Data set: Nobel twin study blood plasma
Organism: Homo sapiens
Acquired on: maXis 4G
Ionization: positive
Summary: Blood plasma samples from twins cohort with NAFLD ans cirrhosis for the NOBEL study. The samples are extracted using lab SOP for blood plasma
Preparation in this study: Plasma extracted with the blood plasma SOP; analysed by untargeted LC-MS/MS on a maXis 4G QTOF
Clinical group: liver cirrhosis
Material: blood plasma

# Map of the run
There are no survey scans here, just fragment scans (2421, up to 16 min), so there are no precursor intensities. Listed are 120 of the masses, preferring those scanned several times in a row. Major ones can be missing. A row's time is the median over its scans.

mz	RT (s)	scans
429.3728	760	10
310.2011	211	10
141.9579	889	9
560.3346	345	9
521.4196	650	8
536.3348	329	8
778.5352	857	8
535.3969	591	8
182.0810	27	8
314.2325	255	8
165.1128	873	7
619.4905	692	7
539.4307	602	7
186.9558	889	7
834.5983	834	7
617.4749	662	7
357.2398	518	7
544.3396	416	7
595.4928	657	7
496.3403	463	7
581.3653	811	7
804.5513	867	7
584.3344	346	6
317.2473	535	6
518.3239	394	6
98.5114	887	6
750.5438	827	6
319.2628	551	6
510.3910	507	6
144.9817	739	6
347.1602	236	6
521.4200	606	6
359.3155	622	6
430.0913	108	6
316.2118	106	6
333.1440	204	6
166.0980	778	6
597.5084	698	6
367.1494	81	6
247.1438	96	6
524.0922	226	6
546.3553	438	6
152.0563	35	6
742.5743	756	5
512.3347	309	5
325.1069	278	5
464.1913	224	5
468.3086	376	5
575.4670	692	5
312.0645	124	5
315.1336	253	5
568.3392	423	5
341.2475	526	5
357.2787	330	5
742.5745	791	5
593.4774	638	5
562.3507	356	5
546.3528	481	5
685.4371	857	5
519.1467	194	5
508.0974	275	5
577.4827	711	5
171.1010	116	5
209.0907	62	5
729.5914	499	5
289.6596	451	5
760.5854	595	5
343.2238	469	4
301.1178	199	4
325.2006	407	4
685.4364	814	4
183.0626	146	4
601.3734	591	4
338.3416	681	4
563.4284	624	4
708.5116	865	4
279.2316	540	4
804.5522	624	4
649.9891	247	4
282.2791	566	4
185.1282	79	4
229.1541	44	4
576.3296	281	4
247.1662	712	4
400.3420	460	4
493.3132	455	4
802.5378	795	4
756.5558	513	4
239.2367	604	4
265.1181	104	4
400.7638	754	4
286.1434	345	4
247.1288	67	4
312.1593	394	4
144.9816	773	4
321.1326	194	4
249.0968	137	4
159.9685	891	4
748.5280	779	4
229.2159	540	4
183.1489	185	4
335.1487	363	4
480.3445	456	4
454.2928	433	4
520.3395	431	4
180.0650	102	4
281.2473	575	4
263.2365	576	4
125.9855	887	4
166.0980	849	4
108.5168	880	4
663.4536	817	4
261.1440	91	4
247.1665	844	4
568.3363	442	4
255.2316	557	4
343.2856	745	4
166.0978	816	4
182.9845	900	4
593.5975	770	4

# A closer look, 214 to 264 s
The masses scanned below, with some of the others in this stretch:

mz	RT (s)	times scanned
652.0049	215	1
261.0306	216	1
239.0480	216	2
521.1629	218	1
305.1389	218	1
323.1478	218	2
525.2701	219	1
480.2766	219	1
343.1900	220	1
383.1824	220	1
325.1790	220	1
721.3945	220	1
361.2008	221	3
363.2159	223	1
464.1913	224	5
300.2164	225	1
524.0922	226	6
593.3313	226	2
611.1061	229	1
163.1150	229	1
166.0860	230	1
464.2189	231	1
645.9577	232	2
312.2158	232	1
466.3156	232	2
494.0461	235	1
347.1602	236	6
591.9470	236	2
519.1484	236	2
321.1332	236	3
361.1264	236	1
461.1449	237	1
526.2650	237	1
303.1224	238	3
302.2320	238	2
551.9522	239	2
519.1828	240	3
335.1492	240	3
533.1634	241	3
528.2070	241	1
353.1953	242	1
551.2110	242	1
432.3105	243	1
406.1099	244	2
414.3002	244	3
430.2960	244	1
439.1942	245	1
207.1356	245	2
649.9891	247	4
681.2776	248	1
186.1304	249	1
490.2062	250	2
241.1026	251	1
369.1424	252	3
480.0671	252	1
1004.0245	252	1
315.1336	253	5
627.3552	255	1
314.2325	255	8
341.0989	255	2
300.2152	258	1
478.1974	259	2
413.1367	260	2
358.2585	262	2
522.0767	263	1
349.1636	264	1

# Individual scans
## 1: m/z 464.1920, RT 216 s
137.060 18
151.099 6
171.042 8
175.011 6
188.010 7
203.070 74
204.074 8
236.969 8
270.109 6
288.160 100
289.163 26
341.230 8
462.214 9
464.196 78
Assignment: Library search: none. Formula: undetermined. Losses from the precursor: C6H8O6 to 288.160.

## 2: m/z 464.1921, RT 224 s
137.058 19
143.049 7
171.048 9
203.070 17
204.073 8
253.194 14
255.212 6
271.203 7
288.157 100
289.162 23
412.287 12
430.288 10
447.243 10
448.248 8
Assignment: Best ion formula, uncertain: C23H30NO9+. A better scan would help confirm this.
Peaks: 143.049: C10H7O+ | 171.048: C4H11O7+ | 203.070: C12H11O3+ | 253.194: C19H25+ | 288.157: C17H22NO3+

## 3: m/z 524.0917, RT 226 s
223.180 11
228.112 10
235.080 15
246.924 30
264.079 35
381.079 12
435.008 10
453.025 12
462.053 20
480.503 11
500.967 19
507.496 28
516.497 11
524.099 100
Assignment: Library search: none. Formula: undetermined.

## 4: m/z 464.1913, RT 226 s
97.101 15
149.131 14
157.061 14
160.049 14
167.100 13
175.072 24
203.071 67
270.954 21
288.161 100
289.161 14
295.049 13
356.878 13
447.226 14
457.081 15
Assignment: Best ion formula, uncertain: C23H30NO9+. A better scan would help confirm this.

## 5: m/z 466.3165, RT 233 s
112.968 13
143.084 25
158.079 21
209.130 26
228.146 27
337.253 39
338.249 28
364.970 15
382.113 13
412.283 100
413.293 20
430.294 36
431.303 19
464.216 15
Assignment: [M+H]+ of C26H43NO6; a weak lead is glycocholic acid, CC(CCC(=O)NCC(=O)O)C1CCC2C3C(O)CC4CC(O)CCC4(C)C3CC(O)C12C or something close to it. Much of the strong signal is not assigned to this ion.

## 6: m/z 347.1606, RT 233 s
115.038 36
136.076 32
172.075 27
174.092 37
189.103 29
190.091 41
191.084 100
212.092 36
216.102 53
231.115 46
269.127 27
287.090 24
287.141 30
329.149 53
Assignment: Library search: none. Formula: undetermined. Losses from the precursor: H2O to 329.149. Small ions: 115.038 C5H7O3+.

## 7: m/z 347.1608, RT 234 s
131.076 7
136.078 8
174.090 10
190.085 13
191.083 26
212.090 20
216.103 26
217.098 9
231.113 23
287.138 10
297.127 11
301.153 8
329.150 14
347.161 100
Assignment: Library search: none. Formula: undetermined. Losses from the precursor: H2O to 329.150, C2H4O2 to 287.138.

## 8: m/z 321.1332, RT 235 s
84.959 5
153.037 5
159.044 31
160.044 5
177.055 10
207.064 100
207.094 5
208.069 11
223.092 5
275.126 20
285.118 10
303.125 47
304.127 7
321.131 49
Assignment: [M+H]+ of C17H20O6; probably mycophenolic acid, COc1c(C)c2c(c(O)c1CC=C(C)CCC(=O)O)C(=O)OC2 or a near isomer. A better scan would help confirm this.
Ranked candidates for C17H20O6 [M+H]+: mycophenolic acid, COc1c(C)c2c(c(O)c1CC=C(C)CCC(=O)O)C(=O)OC2: 32% | COc1c(C)c2c(c(O)c1CCC1(C)CCC(=O)O1)C(=O)OC2: 8% | COc1c(C)c2c(c(O)c1CC=CCC(C)C(=O)O)C(=O)OC2: 8% | COc1c(C)c2c(c(O)c1CCC(C)=CCC(=O)O)C(=O)OC2: 7% | COc1c(C)c2c(c(O)c1CC=CCCCC(=O)O)C(=O)OC2: 6% | other: 39%
Peaks: 159.044: C10H7O2+ | 177.055: C10H9O3+ | 207.064: C11H11O4+ | 275.126: C16H19O4+ loss of CH2O2 | 321.131: C17H21O6+ (precursor)

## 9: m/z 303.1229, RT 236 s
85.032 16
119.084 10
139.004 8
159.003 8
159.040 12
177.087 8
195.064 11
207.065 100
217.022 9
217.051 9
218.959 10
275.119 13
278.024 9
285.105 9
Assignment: Elutes with scan 8, and the two masses fit one molecule, C17H20O6, as [M+H]+ there and [M+H-H2O]+ here. That would make the ion C17H19O5+.
Peaks: 119.084: C9H11+ | 195.064: C10H11O4+ | 207.065: C11H11O4+ loss of C6H8O

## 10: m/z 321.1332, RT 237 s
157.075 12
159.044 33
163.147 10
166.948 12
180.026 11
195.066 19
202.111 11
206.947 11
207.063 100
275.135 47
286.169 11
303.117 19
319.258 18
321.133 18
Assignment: Composition C17H21O6+; not identified further.

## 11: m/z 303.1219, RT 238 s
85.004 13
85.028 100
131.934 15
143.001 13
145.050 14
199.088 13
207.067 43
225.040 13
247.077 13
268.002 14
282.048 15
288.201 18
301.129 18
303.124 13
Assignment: Elutes with scan 8, and together they fit one molecule, C17H20O6, as [M+H]+ there and [M+H-H2O]+ here. Tentatively mycophenolic acid, COc1c(C)c2c(c(O)c1CC=C(C)CCC(=O)O)C(=O)OC2 (C17H20O6, [M+H-H2O]+).

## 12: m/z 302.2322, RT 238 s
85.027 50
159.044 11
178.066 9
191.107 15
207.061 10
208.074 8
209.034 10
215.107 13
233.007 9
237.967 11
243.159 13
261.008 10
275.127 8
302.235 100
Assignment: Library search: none. Formula: undetermined. Losses from the precursor: C3H9N to 243.159.

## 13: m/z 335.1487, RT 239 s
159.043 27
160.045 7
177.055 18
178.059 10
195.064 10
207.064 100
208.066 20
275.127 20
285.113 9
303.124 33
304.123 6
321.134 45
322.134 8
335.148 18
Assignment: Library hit: COC(=O)CCC(C)=CCc1c(O)c2c(c(C)c1OC)COC2=O; C18H22O6; [M+H]+.
Peaks: 159.043: C10H7O2+ | 177.055: C10H9O3+ | 195.064: C10H11O4+ (*c1c(O)c2c(c(C)c1OC)COC2=O) | 207.064: C11H11O4+ (*Cc1c(O)c2c(c(C)c1OC)COC2=O) | 275.127: C16H19O4+ (*CCC(C)=CCc1c(O)c2c(c(C)c1OC)COC2=O) | 335.148: C18H23O6+ (precursor)

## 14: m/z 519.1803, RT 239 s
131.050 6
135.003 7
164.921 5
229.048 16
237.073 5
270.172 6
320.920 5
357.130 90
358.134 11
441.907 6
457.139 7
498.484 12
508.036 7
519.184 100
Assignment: Best ion formula, uncertain: C24H32NaO11+. A better scan would help confirm this.
Peaks: 237.073: C10H14NaO5+ | 357.130: C18H22NaO6+ | 519.184: C24H32NaO11+ (precursor)

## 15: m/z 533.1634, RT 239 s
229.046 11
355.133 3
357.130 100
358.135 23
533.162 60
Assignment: Best ion formula, uncertain: C24H30NaO12+. A better scan would help confirm this.
Peaks: 229.046: C11H10NaO4+ | 357.130: C18H22NaO6+ | 533.162: C24H30NaO12+ (precursor)

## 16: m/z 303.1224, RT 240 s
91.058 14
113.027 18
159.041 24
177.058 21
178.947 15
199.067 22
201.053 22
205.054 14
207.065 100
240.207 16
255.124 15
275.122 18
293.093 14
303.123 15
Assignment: Appears at about the same time as scan 8, and together they fit one molecule, C17H20O6, as [M+H]+ there and [M+H-H2O]+ here. So this ion is probably C17H19O5+.

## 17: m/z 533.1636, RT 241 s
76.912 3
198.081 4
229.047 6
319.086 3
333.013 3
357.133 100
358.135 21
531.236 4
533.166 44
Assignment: Best ion formula, uncertain: C24H30NaO12+. A better scan would help confirm this.
Peaks: 229.047: C11H10NaO4+ | 357.133: C20H21O6+ | 533.166: C24H30NaO12+ (precursor)

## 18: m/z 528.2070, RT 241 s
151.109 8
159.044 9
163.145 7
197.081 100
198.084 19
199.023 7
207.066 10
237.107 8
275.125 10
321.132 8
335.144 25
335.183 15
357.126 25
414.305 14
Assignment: Best ion formula, uncertain: C24H34NO12+. Another ion of the same compound would help confirm this.
Peaks: 197.081: C10H13O4+ | 199.023: C8H7O6+ | 321.132: C17H21O6+ | 335.183: C19H27O5+

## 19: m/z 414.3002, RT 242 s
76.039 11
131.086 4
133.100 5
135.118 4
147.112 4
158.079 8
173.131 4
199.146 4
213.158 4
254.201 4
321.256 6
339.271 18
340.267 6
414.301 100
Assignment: Composition C26H40NO3+; not identified further.

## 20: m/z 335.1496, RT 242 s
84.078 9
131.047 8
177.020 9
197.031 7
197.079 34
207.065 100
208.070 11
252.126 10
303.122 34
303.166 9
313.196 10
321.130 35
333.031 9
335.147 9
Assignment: [M+H]+ of C18H22O6; a weak lead is COC(=O)CCC(C)=CCc1c(O)c2c(c(C)c1OC)COC2=O or something close to it. A better scan would help confirm this.
Ranked candidates for C18H22O6 [M+H]+: COC(=O)CCC(C)=CCc1c(O)c2c(c(C)c1OC)COC2=O: 25% | COc1c(C)c2c(c(O)c1CC=C(C)CC(C)C(=O)O)C(=O)OC2: 3% | COc1c(C)c2c(c(OC)c1CC=C(C)CCC(=O)O)C(=O)OC2: 3% | other: 69%
Peaks: 197.079: C10H13O4+ | 207.065: C11H11O4+ | 303.122: C17H19O5+ loss of CH4O | 335.147: C18H23O6+ (precursor)

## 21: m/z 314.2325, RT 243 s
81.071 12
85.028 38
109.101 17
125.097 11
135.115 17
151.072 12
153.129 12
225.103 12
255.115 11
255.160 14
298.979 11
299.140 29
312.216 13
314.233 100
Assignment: Composition C17H32NO4+; not identified further.

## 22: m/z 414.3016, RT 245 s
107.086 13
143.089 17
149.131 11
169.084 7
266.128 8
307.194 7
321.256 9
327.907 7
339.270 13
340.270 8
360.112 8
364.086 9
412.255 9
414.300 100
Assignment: Best ion formula, uncertain: C26H40NO3+. A better scan would help confirm this.

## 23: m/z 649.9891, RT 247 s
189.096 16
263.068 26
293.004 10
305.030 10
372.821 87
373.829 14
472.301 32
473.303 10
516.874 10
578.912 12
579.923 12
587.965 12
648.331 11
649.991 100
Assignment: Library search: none. Formula: undetermined.

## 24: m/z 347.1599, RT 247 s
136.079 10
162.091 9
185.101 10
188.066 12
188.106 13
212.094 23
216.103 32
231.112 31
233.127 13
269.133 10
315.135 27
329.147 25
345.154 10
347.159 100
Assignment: Best ion formula, uncertain: C18H23N2O5+.

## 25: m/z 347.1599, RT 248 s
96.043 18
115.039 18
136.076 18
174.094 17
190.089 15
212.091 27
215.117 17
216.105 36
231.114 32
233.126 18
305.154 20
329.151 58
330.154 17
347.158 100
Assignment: Best ion formula, uncertain: C18H23N2O5+.

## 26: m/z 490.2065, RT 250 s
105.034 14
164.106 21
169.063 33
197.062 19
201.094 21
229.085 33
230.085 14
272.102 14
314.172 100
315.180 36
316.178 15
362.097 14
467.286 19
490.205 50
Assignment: Best ion formula, uncertain: C25H32NO9+.

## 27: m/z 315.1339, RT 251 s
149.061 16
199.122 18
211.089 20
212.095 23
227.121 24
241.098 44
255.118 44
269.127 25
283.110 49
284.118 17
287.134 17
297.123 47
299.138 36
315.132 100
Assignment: Best ion formula, uncertain: C17H19N2O4+.

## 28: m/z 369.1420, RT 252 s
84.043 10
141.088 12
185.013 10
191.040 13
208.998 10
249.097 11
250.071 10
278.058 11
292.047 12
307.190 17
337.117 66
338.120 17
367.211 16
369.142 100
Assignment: Best ion formula, uncertain: C18H22N2NaO5+. Another ion of the same compound would help confirm this.

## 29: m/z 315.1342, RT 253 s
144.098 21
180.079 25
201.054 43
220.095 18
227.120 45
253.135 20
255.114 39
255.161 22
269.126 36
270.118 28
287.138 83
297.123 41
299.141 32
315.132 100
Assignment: Best ion formula, uncertain: C17H19N2O4+.

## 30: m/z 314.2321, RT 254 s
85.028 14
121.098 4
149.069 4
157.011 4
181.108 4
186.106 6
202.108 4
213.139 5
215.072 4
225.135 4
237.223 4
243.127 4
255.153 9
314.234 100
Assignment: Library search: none. Formula: undetermined. Small ions: 85.028 C4H5O2+.

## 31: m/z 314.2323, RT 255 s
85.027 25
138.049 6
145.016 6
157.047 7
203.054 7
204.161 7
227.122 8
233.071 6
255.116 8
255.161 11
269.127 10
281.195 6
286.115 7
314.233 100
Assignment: Best ion formula, uncertain: C17H32NO4+.

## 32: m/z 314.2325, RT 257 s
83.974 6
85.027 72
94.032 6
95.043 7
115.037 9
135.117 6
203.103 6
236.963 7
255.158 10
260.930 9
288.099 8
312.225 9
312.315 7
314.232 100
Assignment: Best ion formula, uncertain: C17H32NO4+.

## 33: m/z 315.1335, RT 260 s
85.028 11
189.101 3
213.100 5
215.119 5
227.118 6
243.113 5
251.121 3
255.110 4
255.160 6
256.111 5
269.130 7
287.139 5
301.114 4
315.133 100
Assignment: C17H19N2O4+; most likely C17H18N2O4 as [M+H]+. No structure assigned.

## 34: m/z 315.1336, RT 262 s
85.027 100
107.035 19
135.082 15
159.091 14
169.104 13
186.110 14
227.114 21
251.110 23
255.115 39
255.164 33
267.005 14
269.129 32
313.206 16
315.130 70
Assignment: C17H19N2O4+; most likely C17H18N2O4 as [M+H]+. No structure assigned.

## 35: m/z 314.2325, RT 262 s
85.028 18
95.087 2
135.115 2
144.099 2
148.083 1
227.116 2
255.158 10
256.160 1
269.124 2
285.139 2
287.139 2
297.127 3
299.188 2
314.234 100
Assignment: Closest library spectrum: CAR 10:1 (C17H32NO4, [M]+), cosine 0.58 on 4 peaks; too weak to name it. Tentative formulas, best first: C17H32NO4+, score 0.08. Losses from the precursor: C3H9N to 255.158. Small ions: 85.028 C4H5O2+.

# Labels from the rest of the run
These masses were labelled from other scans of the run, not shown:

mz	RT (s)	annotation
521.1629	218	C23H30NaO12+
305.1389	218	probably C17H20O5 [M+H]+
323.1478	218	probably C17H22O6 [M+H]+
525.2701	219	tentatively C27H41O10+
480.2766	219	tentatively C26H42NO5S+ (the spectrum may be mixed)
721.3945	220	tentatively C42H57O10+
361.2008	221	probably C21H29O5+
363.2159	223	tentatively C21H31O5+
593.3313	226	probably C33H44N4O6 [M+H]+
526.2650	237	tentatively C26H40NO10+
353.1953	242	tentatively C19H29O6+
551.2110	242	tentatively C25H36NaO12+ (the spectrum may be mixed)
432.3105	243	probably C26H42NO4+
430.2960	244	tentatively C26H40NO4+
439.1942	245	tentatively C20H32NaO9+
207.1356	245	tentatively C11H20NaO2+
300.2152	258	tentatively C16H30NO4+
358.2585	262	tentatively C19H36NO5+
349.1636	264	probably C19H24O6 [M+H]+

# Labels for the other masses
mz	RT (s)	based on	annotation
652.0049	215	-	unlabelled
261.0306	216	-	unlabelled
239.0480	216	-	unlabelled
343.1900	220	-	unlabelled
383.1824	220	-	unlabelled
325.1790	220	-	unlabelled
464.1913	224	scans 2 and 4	tentatively C23H30NO9+
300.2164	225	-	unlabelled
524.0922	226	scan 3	unlabelled
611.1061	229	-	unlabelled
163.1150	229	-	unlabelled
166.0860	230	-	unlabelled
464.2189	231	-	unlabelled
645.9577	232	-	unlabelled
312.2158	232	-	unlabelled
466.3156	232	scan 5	tentatively glycocholic acid or an isomer, C26H43NO6 [M+H]+ (the spectrum may be mixed)
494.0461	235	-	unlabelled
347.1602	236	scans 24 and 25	tentatively C18H23N2O5+
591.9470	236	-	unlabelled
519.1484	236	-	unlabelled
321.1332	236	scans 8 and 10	likely mycophenolic acid or an isomer, C17H20O6 [M+H]+
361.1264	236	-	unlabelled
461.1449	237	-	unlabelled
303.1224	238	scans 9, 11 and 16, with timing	probably [M+H-H2O]+ of the molecule that gives 321.1332 (likely mycophenolic acid or an isomer)
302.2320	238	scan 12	unlabelled
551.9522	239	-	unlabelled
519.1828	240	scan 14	tentatively C24H32NaO11+
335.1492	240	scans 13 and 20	putatively COC(=O)CCC(C)=CCc1c(O)c2c(c(C)c1OC)COC2=O, C18H22O6 [M+H]+
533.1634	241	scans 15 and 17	tentatively C24H30NaO12+
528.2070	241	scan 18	tentatively C24H34NO12+
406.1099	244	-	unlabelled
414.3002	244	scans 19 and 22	probably C26H40NO3+
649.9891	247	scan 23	unlabelled
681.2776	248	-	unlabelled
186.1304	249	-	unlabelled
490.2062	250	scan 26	tentatively C25H32NO9+
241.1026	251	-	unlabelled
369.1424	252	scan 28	tentatively C18H22N2NaO5+
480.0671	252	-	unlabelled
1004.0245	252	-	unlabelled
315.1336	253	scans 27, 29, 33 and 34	probably C17H18N2O4 [M+H]+
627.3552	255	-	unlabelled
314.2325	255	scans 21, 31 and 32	probably C17H32NO4+
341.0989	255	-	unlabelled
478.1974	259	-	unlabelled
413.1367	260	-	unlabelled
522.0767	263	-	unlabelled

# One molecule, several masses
- At 236 s, 2 masses probably come from one molecule, likely mycophenolic acid or an isomer (C17H20O6): 321.1332 [M+H]+ and 303.1224 [M+H-H2O]+.